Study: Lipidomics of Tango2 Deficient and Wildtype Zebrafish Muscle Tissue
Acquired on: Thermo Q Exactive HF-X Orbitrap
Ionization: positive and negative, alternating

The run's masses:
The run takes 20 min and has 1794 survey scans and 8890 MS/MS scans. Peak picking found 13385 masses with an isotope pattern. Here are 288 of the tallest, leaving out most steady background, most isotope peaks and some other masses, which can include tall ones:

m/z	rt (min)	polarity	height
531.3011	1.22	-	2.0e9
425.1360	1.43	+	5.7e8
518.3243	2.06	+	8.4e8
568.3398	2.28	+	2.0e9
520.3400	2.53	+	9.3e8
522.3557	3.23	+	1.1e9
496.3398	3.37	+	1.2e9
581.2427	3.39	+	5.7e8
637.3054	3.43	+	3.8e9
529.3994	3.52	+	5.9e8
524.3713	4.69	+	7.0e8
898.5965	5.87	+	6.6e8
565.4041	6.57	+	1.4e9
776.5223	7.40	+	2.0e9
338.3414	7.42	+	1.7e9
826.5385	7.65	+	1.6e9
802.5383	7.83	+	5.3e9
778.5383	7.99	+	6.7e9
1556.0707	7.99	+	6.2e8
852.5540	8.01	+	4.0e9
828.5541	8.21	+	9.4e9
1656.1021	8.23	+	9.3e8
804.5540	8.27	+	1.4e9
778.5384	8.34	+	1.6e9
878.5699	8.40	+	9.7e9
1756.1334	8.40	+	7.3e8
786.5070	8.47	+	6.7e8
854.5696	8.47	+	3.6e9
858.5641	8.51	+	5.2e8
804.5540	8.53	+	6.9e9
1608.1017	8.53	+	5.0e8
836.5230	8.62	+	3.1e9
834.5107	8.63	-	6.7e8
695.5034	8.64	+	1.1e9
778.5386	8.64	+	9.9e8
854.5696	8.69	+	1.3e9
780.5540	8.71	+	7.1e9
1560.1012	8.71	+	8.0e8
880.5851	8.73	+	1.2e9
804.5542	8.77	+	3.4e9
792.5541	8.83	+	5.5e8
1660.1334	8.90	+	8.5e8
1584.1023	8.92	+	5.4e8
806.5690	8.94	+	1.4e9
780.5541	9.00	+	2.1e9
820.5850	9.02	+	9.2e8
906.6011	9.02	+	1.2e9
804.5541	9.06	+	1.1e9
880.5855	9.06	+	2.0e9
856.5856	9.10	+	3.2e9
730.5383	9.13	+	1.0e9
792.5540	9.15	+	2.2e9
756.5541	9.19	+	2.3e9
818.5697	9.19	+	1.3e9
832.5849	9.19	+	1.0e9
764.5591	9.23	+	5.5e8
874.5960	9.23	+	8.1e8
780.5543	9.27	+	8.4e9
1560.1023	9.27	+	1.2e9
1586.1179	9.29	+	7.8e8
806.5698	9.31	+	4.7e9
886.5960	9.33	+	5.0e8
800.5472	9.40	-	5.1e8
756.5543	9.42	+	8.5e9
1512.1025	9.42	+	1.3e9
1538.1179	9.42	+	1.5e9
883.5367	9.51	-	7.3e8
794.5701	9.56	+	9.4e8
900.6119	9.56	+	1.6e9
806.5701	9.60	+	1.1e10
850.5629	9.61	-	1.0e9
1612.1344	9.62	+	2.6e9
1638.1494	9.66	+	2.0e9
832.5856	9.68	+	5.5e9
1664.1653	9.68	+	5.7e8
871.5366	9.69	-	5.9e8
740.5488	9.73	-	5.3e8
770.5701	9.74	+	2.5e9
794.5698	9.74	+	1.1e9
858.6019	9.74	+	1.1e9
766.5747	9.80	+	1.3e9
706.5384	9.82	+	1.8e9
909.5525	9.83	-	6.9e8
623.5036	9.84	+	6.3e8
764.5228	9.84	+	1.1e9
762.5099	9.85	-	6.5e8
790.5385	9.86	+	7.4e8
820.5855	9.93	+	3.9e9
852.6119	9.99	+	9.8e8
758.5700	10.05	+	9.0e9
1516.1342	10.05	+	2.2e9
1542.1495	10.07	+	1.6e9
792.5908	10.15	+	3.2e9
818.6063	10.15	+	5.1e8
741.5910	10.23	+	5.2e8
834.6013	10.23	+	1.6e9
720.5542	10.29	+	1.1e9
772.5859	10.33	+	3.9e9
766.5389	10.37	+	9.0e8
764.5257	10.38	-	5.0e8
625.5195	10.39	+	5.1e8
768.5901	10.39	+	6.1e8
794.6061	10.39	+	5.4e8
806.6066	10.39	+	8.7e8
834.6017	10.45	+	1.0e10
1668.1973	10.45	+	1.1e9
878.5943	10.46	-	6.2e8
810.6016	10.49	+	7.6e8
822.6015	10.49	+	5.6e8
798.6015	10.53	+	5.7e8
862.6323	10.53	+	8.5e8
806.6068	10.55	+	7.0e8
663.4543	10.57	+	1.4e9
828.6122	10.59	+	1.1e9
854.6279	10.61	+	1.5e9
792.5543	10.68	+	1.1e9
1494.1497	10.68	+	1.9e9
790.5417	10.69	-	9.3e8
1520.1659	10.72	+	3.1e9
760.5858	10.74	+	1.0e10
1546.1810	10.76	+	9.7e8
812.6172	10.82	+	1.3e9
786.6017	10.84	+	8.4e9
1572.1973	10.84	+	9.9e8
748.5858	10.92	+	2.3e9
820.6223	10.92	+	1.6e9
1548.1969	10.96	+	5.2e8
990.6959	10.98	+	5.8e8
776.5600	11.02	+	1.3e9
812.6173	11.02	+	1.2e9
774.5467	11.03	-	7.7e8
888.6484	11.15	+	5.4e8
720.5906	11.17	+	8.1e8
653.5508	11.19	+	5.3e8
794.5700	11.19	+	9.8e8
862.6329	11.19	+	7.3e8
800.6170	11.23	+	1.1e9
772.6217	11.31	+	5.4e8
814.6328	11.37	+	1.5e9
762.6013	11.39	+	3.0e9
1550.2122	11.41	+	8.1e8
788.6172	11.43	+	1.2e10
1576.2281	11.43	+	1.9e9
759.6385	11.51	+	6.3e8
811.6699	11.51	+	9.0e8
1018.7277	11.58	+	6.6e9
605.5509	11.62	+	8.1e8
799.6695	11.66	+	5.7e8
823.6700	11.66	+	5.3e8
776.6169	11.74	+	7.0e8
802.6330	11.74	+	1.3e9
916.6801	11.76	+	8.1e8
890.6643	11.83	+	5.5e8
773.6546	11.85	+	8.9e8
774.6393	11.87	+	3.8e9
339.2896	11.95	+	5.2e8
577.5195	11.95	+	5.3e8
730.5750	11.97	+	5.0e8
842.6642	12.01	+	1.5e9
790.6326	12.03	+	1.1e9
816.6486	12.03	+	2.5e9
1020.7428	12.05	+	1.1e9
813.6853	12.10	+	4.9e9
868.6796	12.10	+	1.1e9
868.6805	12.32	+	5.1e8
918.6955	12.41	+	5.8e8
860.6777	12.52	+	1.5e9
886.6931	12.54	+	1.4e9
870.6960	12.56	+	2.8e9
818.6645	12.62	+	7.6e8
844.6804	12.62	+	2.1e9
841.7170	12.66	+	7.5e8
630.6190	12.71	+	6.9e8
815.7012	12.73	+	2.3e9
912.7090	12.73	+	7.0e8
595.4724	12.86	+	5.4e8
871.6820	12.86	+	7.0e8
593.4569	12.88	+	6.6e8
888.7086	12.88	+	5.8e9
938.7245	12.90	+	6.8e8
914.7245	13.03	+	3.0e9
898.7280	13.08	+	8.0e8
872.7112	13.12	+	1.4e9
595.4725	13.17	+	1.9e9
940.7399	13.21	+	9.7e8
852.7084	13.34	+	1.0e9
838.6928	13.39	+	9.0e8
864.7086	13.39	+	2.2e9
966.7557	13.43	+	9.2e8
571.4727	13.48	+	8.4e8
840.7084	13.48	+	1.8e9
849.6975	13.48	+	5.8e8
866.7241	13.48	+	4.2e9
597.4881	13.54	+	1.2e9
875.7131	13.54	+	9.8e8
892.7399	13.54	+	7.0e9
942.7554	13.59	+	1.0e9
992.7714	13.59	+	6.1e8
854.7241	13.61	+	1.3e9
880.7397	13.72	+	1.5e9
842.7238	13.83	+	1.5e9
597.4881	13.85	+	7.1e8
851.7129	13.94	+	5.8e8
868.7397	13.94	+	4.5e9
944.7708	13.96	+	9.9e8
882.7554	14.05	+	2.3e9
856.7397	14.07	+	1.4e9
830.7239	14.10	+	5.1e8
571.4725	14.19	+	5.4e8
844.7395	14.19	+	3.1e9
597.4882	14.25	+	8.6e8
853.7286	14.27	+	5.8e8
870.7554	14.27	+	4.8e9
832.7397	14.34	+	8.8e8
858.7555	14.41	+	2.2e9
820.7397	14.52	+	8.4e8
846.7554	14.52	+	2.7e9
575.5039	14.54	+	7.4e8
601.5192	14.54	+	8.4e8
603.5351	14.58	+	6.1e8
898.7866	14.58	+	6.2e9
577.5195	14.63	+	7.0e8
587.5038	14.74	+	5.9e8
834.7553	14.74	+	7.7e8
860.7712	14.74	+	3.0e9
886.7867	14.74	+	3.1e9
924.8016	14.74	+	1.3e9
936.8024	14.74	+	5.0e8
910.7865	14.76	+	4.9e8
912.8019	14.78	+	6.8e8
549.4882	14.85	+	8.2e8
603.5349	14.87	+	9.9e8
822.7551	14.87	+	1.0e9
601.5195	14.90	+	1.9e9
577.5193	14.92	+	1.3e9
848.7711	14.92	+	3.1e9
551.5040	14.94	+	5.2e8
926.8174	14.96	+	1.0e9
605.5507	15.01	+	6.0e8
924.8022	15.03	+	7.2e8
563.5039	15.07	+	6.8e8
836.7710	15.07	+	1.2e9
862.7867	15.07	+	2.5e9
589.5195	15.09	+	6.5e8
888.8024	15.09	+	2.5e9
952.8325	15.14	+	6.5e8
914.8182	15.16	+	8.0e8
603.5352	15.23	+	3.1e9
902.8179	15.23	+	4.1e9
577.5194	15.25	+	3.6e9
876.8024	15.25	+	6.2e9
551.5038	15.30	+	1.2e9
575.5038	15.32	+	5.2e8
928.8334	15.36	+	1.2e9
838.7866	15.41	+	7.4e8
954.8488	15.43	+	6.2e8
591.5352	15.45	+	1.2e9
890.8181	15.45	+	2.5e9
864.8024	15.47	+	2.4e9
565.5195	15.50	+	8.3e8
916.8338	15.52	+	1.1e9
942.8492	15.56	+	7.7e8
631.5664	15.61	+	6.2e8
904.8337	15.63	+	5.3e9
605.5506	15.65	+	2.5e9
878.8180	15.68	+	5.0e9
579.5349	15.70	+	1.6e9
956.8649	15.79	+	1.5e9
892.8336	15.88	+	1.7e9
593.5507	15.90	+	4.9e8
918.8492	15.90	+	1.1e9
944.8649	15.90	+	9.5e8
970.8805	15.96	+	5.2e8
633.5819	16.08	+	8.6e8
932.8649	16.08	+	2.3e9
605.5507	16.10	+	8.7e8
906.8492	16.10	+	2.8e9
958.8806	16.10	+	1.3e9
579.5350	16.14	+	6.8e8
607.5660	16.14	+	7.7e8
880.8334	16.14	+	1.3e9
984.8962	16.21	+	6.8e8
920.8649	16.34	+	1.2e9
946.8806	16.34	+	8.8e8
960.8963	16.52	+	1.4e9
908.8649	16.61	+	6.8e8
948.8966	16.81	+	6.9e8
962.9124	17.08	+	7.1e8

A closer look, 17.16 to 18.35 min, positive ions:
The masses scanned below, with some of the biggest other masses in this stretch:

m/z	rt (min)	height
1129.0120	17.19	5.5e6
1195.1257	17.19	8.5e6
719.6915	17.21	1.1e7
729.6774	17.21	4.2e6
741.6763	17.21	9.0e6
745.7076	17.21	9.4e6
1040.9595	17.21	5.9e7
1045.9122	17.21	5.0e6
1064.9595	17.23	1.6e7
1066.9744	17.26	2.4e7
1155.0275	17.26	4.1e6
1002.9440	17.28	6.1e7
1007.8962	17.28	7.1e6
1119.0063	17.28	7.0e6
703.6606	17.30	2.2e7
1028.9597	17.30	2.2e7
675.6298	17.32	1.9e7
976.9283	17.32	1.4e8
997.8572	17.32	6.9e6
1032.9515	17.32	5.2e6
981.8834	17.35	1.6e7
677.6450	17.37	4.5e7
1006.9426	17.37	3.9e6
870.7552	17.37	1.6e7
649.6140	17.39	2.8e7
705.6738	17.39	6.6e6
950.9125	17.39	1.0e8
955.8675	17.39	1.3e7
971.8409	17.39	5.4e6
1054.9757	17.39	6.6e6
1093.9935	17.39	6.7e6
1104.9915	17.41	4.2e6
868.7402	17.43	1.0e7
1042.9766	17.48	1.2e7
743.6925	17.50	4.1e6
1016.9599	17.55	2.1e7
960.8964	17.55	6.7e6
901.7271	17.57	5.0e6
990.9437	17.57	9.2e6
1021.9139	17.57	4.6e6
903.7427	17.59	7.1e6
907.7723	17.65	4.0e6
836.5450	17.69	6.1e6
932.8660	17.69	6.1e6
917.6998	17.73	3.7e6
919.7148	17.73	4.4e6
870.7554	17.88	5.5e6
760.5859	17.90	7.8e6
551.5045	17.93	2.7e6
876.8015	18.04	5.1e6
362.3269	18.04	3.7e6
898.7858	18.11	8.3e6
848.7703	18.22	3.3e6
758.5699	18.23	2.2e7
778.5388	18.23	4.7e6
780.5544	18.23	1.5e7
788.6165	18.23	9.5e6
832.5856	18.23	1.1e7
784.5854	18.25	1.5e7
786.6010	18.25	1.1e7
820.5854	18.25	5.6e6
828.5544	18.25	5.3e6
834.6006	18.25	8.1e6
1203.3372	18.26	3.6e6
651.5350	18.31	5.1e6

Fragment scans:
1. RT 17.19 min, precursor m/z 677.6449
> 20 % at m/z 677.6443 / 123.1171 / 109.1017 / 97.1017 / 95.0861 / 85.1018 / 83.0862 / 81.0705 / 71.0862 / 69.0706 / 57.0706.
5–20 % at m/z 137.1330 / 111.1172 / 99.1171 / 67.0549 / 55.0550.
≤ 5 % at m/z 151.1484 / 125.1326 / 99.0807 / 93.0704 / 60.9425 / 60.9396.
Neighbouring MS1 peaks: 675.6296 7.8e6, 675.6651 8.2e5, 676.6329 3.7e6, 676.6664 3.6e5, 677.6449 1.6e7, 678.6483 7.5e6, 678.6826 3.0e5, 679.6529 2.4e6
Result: Composition C44H85O4+; not identified further. Class: Glycerolipids.
Annotated peaks: 677.6443 = precursor | 151.1484 = C11H19+ | 137.1330 = C10H17+ | 125.1326 = C9H17+ | 123.1171 = C9H15+ | 111.1172 = C8H15+ | 109.1017 = C8H13+ | 99.1171 = C7H15+ | 97.1017 = C7H13+ | 95.0861 = C7H11+ | 85.1018 = C6H13+ | 83.0862 = C6H11+ | 81.0705 = C6H9+ | 71.0862 = C5H11+ | 69.0706 = C5H9+ | 67.0549 = C5H7+ | 57.0706 = C4H9+ | 55.0550 = C4H7+

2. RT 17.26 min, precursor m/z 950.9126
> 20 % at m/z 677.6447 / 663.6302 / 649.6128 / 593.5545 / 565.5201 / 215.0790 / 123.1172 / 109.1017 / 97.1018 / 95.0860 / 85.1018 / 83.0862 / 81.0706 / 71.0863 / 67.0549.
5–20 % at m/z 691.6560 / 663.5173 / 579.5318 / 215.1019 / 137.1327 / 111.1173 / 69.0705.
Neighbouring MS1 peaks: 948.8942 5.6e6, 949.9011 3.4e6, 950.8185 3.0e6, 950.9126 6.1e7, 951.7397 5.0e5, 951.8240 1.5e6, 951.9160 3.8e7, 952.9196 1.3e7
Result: Composition C60H120NO6+; not identified further. Class: Glycerolipids.
Annotated peaks: 677.6447 = C44H85O4+ | 663.6302 = C43H83O4+ | 593.5545 = C38H73O4+ | 565.5201 = C36H69O4+ | 137.1327 = C10H17+ | 123.1172 = C9H15+ | 111.1173 = C8H15+ | 109.1017 = C8H13+ | 97.1018 = C7H13+ | 95.0860 = C7H11+ | 85.1018 = C6H13+ | 83.0862 = C6H11+ | 81.0706 = C6H9+ | 71.0863 = C5H11+ | 69.0705 = C5H9+ | 67.0549 = C5H7+

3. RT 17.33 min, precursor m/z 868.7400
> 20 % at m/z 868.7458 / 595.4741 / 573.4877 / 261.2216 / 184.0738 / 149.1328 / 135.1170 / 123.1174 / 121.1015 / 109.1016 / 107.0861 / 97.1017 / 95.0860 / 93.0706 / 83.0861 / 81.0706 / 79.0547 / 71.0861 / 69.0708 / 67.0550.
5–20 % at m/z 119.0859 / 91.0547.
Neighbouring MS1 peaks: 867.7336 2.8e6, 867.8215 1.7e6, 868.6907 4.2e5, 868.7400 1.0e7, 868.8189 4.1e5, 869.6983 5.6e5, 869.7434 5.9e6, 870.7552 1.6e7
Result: Composition C53H99NNaO6+; not identified further. Another ion of the same compound would help confirm this.
Annotated peaks: 868.7458 = precursor | 595.4741 = C37H64NaO4+ | 573.4877 = C35H66NaO4+ | 261.2216 = C18H29O+ | 149.1328 = C11H17+ | 135.1170 = C10H15+ | 123.1174 = C9H15+ | 121.1015 = C9H13+ | 119.0859 = C9H11+ | 109.1016 = C8H13+ | 107.0861 = C8H11+ | 97.1017 = C7H13+ | 95.0860 = C7H11+ | 93.0706 = C7H9+ | 91.0547 = C7H7+ | 83.0861 = C6H11+ | 81.0706 = C6H9+ | 79.0547 = C6H7+ | 71.0861 = C5H11+ | 69.0708 = C5H9+ | 67.0550 = C5H7+

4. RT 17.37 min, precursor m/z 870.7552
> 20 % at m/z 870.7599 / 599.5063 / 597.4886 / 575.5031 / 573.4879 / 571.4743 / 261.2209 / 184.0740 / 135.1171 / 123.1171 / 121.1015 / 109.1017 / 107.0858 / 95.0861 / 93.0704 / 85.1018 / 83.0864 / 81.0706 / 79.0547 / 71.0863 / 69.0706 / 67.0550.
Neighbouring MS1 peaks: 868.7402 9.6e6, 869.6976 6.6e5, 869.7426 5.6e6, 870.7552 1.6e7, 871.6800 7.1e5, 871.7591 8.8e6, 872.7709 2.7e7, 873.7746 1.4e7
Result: Level 3: TG 52:5 | C55H96O6 | [M+NH4]+.
Annotated peaks: 870.7599 = precursor | 599.5063 = C39H67O4+ | 597.4886 = C39H65O4+ | 573.4879 = C37H65O4+ | 571.4743 = C37H63O4+ | 135.1171 = C10H15+ | 123.1171 = C9H15+ | 121.1015 = C9H13+ | 109.1017 = C8H13+ | 107.0858 = C8H11+ | 95.0861 = C7H11+ | 93.0704 = C7H9+ | 85.1018 = C6H13+ | 83.0864 = C6H11+ | 81.0706 = C6H9+ | 79.0547 = C6H7+ | 71.0863 = C5H11+ | 69.0706 = C5H9+ | 67.0550 = C5H7+

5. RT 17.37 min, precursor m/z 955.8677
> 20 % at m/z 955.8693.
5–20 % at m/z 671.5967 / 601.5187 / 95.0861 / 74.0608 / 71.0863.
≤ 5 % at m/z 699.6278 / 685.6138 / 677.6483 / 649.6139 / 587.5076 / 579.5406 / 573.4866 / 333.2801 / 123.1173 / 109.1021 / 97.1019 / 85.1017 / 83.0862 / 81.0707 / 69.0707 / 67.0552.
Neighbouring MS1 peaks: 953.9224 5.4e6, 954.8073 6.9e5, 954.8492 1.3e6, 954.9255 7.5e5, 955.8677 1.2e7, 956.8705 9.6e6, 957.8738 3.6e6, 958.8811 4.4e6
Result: Elutes with scan 2, and the two masses fit one molecule, C60H116O6, as [M+NH4]+ there and [M+Na]+ here. So this ion is probably C60H116NaO6+.
Annotated peaks: 955.8693 = precursor | 699.6278 = C44H84NaO4+ | 685.6138 = C43H82NaO4+ | 677.6483 = C44H85O4+ | 671.5967 = C42H80NaO4+ | 601.5187 = C37H70NaO4+ | 573.4866 = C35H66NaO4+ | 333.2801 = C22H37O2+ | 123.1173 = C9H15+ | 109.1021 = C8H13+ | 97.1019 = C7H13+ | 95.0861 = C7H11+ | 85.1017 = C6H13+ | 83.0862 = C6H11+ | 81.0707 = C6H9+ | 71.0863 = C5H11+ | 69.0707 = C5H9+ | 67.0552 = C5H7+

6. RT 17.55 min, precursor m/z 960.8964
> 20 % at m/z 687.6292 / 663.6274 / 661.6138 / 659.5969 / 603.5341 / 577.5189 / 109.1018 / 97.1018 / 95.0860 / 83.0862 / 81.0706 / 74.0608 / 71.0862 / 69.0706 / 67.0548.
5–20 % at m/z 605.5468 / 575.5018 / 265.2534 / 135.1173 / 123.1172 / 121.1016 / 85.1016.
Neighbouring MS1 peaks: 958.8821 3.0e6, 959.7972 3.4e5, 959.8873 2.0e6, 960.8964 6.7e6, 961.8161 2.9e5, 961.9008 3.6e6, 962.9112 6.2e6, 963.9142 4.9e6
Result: Composition C61H118NO6+; not identified further. Class: Glycerolipids.
Annotated peaks: 687.6292 = C45H83O4+ | 661.6138 = C43H81O4+ | 265.2534 = C18H33O+ | 135.1173 = C10H15+ | 123.1172 = C9H15+ | 121.1016 = C9H13+ | 109.1018 = C8H13+ | 97.1018 = C7H13+ | 95.0860 = C7H11+ | 85.1016 = C6H13+ | 83.0862 = C6H11+ | 81.0706 = C6H9+ | 71.0862 = C5H11+ | 69.0706 = C5H9+ | 67.0548 = C5H7+

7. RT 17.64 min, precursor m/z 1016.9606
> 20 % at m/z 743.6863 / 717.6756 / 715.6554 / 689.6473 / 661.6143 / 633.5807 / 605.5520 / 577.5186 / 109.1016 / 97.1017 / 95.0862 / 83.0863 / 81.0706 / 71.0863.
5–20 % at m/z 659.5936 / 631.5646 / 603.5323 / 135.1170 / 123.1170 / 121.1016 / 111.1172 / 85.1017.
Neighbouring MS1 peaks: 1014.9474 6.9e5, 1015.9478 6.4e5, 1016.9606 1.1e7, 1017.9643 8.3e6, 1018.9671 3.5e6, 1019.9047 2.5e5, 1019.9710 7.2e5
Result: Composition C65H126NO6+; not identified further. Class: Glycerolipids.
Annotated peaks: 689.6473 = C45H85O4+ | 661.6143 = C43H81O4+ | 605.5520 = C39H73O4+ | 135.1170 = C10H15+ | 123.1170 = C9H15+ | 121.1016 = C9H13+ | 111.1172 = C8H15+ | 109.1016 = C8H13+ | 97.1017 = C7H13+ | 95.0862 = C7H11+ | 85.1017 = C6H13+ | 83.0863 = C6H11+ | 81.0706 = C6H9+ | 71.0863 = C5H11+

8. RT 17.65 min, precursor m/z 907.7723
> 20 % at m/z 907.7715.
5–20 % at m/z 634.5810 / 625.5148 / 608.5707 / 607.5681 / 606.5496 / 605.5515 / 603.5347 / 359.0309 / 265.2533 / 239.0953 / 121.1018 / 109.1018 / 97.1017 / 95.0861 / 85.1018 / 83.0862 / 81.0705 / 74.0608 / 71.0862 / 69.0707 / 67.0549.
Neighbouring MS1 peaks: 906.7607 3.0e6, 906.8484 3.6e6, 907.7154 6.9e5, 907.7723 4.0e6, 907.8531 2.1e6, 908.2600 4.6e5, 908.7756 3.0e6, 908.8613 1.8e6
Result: Composition C57H104NaO6+; not identified further. Class: Glycerolipids.
Annotated peaks: 907.7715 = precursor | 603.5347 = C37H72NaO4+ | 265.2533 = C18H33O+ | 121.1018 = C9H13+ | 109.1018 = C8H13+ | 97.1017 = C7H13+ | 95.0861 = C7H11+ | 85.1018 = C6H13+ | 83.0862 = C6H11+ | 81.0705 = C6H9+ | 71.0862 = C5H11+ | 69.0707 = C5H9+ | 67.0549 = C5H7+

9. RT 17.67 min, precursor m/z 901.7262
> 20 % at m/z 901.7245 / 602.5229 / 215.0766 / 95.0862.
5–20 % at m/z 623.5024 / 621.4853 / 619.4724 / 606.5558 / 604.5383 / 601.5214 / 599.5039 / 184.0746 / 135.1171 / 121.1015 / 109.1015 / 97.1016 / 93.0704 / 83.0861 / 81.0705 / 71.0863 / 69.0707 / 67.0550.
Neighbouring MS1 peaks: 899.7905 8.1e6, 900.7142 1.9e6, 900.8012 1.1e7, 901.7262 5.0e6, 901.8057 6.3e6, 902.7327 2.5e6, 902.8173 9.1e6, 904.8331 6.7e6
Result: Ion formula probably C57H98NaO6+. The spectrum may be mixed.
Annotated peaks: 901.7245 = precursor | 623.5024 = C39H68NaO4+ | 135.1171 = C10H15+ | 121.1015 = C9H13+ | 109.1015 = C8H13+ | 97.1016 = C7H13+ | 95.0862 = C7H11+ | 93.0704 = C7H9+ | 83.0861 = C6H11+ | 81.0705 = C6H9+ | 71.0863 = C5H11+ | 69.0707 = C5H9+ | 67.0550 = C5H7+

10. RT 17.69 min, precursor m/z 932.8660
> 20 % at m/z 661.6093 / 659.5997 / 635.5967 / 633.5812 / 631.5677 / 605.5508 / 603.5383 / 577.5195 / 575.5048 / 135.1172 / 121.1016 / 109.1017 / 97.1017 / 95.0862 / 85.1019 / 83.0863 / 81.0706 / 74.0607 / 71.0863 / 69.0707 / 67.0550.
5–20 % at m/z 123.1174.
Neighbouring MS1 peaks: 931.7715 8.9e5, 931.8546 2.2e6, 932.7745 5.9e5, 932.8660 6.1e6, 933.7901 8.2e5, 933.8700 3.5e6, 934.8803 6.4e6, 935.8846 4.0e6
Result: Composition C59H114NO6+; not identified further. Class: Glycerolipids.
Annotated peaks: 659.5997 = C43H79O4+ | 631.5677 = C41H75O4+ | 605.5508 = C39H73O4+ | 603.5383 = C39H71O4+ | 577.5195 = C37H69O4+ | 575.5048 = C37H67O4+ | 135.1172 = C10H15+ | 123.1174 = C9H15+ | 121.1016 = C9H13+ | 109.1017 = C8H13+ | 97.1017 = C7H13+ | 95.0862 = C7H11+ | 85.1019 = C6H13+ | 83.0863 = C6H11+ | 81.0706 = C6H9+ | 71.0863 = C5H11+ | 69.0707 = C5H9+ | 67.0550 = C5H7+

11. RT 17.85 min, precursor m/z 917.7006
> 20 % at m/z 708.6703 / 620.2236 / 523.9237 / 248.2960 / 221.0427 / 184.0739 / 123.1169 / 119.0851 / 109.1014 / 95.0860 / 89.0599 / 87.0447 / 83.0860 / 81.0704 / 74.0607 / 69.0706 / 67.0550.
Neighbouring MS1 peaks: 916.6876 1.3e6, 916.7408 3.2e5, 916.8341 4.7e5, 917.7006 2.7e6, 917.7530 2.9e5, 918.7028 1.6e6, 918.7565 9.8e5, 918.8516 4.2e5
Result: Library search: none. Formula: undetermined. Small ions: 123.1169 C9H15+, 109.1014 C8H13+, 95.0860 C7H11+, 89.0599 C4H9O2+, 87.0447 C4H7O2+, 83.0860 C6H11+, 81.0704 C6H9+, 74.0607 C3H8NO+, 69.0706 C5H9+, 67.0550 C5H7+. Possible markers: 89.0599 (polyethylene glycol unit).

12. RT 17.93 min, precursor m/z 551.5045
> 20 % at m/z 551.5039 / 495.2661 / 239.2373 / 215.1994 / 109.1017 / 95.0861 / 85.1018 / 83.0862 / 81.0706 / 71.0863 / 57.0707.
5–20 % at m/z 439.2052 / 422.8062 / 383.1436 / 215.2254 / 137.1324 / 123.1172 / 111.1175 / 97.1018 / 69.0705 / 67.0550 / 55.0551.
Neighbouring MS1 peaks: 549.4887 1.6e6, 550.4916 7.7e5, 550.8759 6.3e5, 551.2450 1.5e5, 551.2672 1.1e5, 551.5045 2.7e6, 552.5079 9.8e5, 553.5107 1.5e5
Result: Composition C35H67O4+; not identified further.
Annotated peaks: 551.5039 = precursor | 239.2373 = C16H31O+ | 137.1324 = C10H17+ | 123.1172 = C9H15+ | 111.1175 = C8H15+ | 109.1017 = C8H13+ | 97.1018 = C7H13+ | 95.0861 = C7H11+ | 85.1018 = C6H13+ | 83.0862 = C6H11+ | 81.0706 = C6H9+ | 71.0863 = C5H11+ | 69.0705 = C5H9+ | 67.0550 = C5H7+ | 57.0707 = C4H9+ | 55.0551 = C4H7+

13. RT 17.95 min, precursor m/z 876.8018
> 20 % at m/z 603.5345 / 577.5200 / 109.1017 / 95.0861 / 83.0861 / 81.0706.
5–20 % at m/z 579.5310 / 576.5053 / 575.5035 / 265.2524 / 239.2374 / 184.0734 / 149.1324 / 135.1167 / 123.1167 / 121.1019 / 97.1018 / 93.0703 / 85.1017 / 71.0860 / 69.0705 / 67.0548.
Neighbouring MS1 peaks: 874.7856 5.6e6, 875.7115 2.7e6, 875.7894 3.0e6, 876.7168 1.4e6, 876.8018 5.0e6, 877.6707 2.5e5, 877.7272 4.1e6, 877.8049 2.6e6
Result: [M+NH4]+ of TG 52:2, C55H102O6 (rule-based lipid annotation). Only the total of carbons and double bonds is known.
Annotated peaks: 577.5200 = C37H69O4+ | 239.2374 = C16H31O+ | 149.1324 = C11H17+ | 135.1167 = C10H15+ | 123.1167 = C9H15+ | 121.1019 = C9H13+ | 109.1017 = C8H13+ | 97.1018 = C7H13+ | 95.0861 = C7H11+ | 93.0703 = C7H9+ | 85.1017 = C6H13+ | 83.0861 = C6H11+ | 81.0706 = C6H9+ | 71.0860 = C5H11+ | 69.0705 = C5H9+ | 67.0548 = C5H7+

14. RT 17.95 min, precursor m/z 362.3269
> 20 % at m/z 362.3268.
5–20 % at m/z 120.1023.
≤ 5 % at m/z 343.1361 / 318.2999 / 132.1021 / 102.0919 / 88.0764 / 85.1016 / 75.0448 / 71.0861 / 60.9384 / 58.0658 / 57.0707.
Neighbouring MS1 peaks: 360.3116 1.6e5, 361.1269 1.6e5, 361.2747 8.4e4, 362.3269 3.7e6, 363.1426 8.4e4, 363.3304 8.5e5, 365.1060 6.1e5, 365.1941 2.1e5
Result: Composition C20H44NO4+; not identified further. Class: Organonitrogen compounds.
Annotated peaks: 362.3268 = precursor | 132.1021 = C6H14NO2+ | 120.1023 = C5H14NO2+ | 102.0919 = C5H12NO+ | 88.0764 = C4H10NO+ | 85.1016 = C6H13+ | 75.0448 = C3H7O2+ | 71.0861 = C5H11+ | 58.0658 = C3H8N+ | 57.0707 = C4H9+

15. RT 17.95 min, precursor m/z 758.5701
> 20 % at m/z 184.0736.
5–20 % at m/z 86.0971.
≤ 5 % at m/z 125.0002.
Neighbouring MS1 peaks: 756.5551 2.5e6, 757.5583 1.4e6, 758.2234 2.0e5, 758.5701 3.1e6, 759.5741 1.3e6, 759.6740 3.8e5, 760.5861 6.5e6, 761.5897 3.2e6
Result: Fragments are those of a phosphatidylcholine. Mass fits PC 34:2, C42H80NO8P, as [M+H]+.
Annotated peaks: 184.0736 = C5H15NO4P+ | 86.0971 = C5H12N+

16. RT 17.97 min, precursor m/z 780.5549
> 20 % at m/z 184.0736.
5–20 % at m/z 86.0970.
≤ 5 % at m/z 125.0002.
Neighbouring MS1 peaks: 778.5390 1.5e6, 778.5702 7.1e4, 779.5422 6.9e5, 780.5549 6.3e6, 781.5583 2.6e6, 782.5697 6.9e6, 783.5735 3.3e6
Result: Composition C42H80NNaO8P+; not identified further. Class: Glycerophospholipids. Another ion of the same compound would help confirm this.
Annotated peaks: 86.0970 = C5H12N+

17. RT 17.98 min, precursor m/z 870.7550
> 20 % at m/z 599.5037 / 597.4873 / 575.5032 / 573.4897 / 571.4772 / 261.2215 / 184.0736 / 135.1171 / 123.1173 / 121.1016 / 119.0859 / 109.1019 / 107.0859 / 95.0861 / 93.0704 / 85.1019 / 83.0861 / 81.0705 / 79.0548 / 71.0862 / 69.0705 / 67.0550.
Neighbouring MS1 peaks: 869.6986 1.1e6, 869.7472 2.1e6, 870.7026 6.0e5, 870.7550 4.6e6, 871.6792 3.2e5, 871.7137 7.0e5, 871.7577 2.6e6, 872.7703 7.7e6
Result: Level 3: TG 52:5 | C55H96O6 | [M+NH4]+.
Annotated peaks: 599.5037 = C39H67O4+ | 573.4897 = C37H65O4+ | 571.4772 = C37H63O4+ | 261.2215 = C18H29O+ | 135.1171 = C10H15+ | 123.1173 = C9H15+ | 121.1016 = C9H13+ | 119.0859 = C9H11+ | 109.1019 = C8H13+ | 107.0859 = C8H11+ | 95.0861 = C7H11+ | 93.0704 = C7H9+ | 85.1019 = C6H13+ | 83.0861 = C6H11+ | 81.0705 = C6H9+ | 79.0548 = C6H7+ | 71.0862 = C5H11+ | 69.0705 = C5H9+ | 67.0550 = C5H7+

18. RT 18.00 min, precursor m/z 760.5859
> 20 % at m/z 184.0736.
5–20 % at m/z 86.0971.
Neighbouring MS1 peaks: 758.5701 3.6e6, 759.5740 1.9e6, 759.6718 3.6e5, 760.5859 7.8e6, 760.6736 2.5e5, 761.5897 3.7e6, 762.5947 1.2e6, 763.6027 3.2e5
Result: C42H83NO8P+; most likely C42H82NO8P as [M+H]+. No structure assigned.
Annotated peaks: 184.0736 = C5H15NO4P+ | 86.0971 = C5H12N+

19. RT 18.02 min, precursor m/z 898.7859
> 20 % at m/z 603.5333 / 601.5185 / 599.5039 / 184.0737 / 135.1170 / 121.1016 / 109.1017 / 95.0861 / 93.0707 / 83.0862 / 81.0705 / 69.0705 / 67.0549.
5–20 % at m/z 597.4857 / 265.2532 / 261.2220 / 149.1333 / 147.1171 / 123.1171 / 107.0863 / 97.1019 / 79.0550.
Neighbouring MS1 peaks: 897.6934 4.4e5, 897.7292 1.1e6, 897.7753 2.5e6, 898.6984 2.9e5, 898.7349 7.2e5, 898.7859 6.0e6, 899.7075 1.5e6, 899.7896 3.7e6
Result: [M+NH4]+ of TG 54:5, C57H100O6 (rule-based lipid annotation). Sum composition; the individual chains are not resolved.
Annotated peaks: 599.5039 = C39H67O4+ | 265.2532 = C18H33O+ | 261.2220 = C18H29O+ | 149.1333 = C11H17+ | 147.1171 = C11H15+ | 135.1170 = C10H15+ | 123.1171 = C9H15+ | 121.1016 = C9H13+ | 109.1017 = C8H13+ | 107.0863 = C8H11+ | 97.1019 = C7H13+ | 95.0861 = C7H11+ | 93.0707 = C7H9+ | 83.0862 = C6H11+ | 81.0705 = C6H9+ | 79.0550 = C6H7+ | 69.0705 = C5H9+ | 67.0549 = C5H7+

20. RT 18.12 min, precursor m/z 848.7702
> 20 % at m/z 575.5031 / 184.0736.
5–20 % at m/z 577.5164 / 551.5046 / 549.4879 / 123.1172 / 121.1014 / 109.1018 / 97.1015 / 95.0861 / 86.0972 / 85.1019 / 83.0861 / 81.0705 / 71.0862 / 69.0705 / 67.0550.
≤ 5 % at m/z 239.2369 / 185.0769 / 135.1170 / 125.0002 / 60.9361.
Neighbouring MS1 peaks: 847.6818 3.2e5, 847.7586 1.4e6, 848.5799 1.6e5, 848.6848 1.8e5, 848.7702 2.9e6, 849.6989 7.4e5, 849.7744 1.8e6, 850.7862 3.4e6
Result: Precursor ion composition C53H102NO6+; no structure assigned.
Annotated peaks: 551.5046 = C35H67O4+ | 549.4879 = C35H65O4+ | 135.1170 = C10H15+ | 123.1172 = C9H15+ | 121.1014 = C9H13+ | 109.1018 = C8H13+ | 97.1015 = C7H13+ | 95.0861 = C7H11+ | 86.0972 = C5H12N+ | 85.1019 = C6H13+ | 83.0861 = C6H11+ | 81.0705 = C6H9+ | 71.0862 = C5H11+ | 69.0705 = C5H9+ | 67.0550 = C5H7+

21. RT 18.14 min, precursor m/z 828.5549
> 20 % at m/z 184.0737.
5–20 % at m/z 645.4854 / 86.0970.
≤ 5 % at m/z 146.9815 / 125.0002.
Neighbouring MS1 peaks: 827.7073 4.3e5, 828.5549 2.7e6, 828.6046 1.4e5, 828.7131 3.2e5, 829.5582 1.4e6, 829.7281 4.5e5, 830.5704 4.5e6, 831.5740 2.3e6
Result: Likely the lipid PC 40:9 (C48H78NO8P, [M+H]+).
Annotated peaks: 184.0737 = C5H15NO4P+ | 86.0970 = C5H12N+

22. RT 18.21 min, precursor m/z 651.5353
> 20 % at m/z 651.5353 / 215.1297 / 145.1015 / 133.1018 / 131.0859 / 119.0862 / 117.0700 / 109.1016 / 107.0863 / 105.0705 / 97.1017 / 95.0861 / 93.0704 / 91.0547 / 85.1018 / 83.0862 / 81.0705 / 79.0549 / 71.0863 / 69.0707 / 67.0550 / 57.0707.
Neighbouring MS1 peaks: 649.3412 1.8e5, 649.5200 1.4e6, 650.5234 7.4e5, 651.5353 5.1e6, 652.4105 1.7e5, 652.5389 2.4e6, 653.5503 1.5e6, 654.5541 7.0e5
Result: Ion formula probably C43H71O4+.
Annotated peaks: 651.5353 = precursor | 215.1297 = C11H19O4+ | 145.1015 = C11H13+ | 133.1018 = C10H13+ | 131.0859 = C10H11+ | 119.0862 = C9H11+ | 117.0700 = C9H9+ | 109.1016 = C8H13+ | 107.0863 = C8H11+ | 105.0705 = C8H9+ | 97.1017 = C7H13+ | 95.0861 = C7H11+ | 93.0704 = C7H9+ | 91.0547 = C7H7+ | 85.1018 = C6H13+ | 83.0862 = C6H11+ | 81.0705 = C6H9+ | 79.0549 = C6H7+ | 71.0863 = C5H11+ | 69.0707 = C5H9+ | 67.0550 = C5H7+ | 57.0707 = C4H9+

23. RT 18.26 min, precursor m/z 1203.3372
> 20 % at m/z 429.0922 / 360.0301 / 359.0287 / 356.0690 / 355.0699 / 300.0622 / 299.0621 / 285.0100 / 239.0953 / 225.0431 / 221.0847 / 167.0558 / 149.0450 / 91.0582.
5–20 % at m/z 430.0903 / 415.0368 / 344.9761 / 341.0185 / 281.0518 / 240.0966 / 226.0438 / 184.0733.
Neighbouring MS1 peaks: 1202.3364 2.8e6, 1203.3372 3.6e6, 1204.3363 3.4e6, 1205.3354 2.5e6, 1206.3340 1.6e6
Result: Reads as siloxane background ion.

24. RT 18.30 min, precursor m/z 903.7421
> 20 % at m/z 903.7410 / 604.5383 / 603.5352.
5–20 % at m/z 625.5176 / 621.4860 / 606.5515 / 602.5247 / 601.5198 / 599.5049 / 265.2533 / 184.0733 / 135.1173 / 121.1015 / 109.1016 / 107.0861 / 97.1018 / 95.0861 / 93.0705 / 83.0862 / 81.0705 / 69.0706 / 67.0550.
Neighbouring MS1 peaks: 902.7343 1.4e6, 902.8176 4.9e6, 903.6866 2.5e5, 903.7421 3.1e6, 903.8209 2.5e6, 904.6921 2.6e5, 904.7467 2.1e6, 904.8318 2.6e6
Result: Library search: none. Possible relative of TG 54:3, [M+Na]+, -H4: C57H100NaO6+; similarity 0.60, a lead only. Formula: undetermined. Small ions: 135.1173 C10H15+, 121.1015 C9H13+, 109.1016 C8H13+, 107.0861 C8H11+, 97.1018 C7H13+, 95.0861 C7H11+, 93.0705 C7H9+, 83.0862 C6H11+, 81.0705 C6H9+, 69.0706 C5H9+, 67.0550 C5H7+.

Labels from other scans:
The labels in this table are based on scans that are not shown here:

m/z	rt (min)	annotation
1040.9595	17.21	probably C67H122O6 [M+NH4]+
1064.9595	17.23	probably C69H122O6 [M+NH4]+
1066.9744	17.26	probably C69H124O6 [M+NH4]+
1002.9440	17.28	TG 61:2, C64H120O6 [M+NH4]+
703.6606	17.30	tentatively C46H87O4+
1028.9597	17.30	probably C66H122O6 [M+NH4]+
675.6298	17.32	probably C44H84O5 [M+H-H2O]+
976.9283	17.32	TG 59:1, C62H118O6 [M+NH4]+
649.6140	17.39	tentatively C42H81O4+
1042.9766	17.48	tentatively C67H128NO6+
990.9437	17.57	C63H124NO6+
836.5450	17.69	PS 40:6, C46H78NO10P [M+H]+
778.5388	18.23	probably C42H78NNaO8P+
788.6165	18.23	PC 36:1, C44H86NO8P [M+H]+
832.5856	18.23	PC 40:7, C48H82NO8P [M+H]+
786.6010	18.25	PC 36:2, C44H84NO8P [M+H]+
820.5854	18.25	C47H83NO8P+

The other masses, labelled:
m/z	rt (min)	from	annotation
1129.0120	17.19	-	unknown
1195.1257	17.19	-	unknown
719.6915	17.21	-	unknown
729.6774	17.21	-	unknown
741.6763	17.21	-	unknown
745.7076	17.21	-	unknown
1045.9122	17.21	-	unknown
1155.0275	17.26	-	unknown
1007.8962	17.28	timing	probably [M+Na]+ of the molecule that gives 1002.9440 (TG 61:2)
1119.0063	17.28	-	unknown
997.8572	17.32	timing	probably [M+K]+ of the molecule that gives 976.9283 (TG 59:1)
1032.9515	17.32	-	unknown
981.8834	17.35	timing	probably [M+Na]+ of the molecule that gives 976.9283 (TG 59:1)
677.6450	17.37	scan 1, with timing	C44H85O4+, probably an in-source fragment of the molecule that gives 950.9125 (C60H116O6)
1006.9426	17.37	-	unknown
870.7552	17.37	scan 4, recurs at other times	TG 52:5, C55H96O6 [M+NH4]+ (perhaps background, or a peak's tail)
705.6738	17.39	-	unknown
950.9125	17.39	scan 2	C60H120NO6+, which with 955.8675, 971.8409 and 677.6450 fits [M+NH4]+ of C60H116O6
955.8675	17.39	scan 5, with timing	probably [M+Na]+ of the molecule that gives 950.9125 (C60H116O6)
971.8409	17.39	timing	probably [M+K]+ of the molecule that gives 950.9125 (C60H116O6)
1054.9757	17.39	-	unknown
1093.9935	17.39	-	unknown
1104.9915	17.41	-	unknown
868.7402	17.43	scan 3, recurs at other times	probably C53H99NNaO6+ (perhaps background, or a peak's tail)
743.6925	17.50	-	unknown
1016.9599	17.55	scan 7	C65H126NO6+
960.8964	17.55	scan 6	C61H118NO6+
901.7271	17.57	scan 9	tentatively C57H98NaO6+ (the spectrum may be mixed)
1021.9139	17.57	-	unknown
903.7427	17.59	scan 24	unknown
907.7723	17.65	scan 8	C57H104NaO6+
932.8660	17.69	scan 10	C59H114NO6+
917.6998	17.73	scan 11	unknown
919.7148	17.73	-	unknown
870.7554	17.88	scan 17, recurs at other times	TG 52:5, C55H96O6 [M+NH4]+ (perhaps background, or a peak's tail)
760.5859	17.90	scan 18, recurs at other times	probably C42H82NO8P [M+H]+ (perhaps background, or a peak's tail)
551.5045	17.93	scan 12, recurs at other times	C35H67O4+ (perhaps background, or a peak's tail)
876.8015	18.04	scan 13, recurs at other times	TG 52:2, C55H102O6 [M+NH4]+ (perhaps background, or a peak's tail)
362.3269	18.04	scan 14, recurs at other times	C20H44NO4+ (perhaps background, or a peak's tail)
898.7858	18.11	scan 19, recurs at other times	TG 54:5, C57H100O6 [M+NH4]+ (perhaps background, or a peak's tail)
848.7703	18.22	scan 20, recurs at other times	C53H102NO6+ (perhaps background, or a peak's tail)
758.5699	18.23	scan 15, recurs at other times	PC 34:2, C42H80NO8P [M+H]+ (perhaps background, or a peak's tail)
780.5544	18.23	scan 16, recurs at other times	probably C42H80NNaO8P+ (perhaps background, or a peak's tail)
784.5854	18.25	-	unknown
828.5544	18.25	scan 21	likely PC 40:9, C48H78NO8P [M+H]+
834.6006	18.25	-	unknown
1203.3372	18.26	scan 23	probably a siloxane background ion
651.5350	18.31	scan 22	tentatively C43H71O4+

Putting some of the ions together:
- At 17.28 min, 2 masses probably come from one molecule, TG 61:2 (C64H120O6): 1002.9440 [M+NH4]+ and 1007.8962 [M+Na]+.
- At 17.32 min, 3 masses probably come from one molecule, TG 59:1 (C62H118O6): 976.9283 [M+NH4]+, 981.8834 [M+Na]+ and 997.8572 [M+K]+.
- At 17.39 min, 4 masses probably come from one molecule, C60H116O6: 950.9125 [M+NH4]+, 955.8675 [M+Na]+, 971.8409 [M+K]+ and 677.6450 fragment.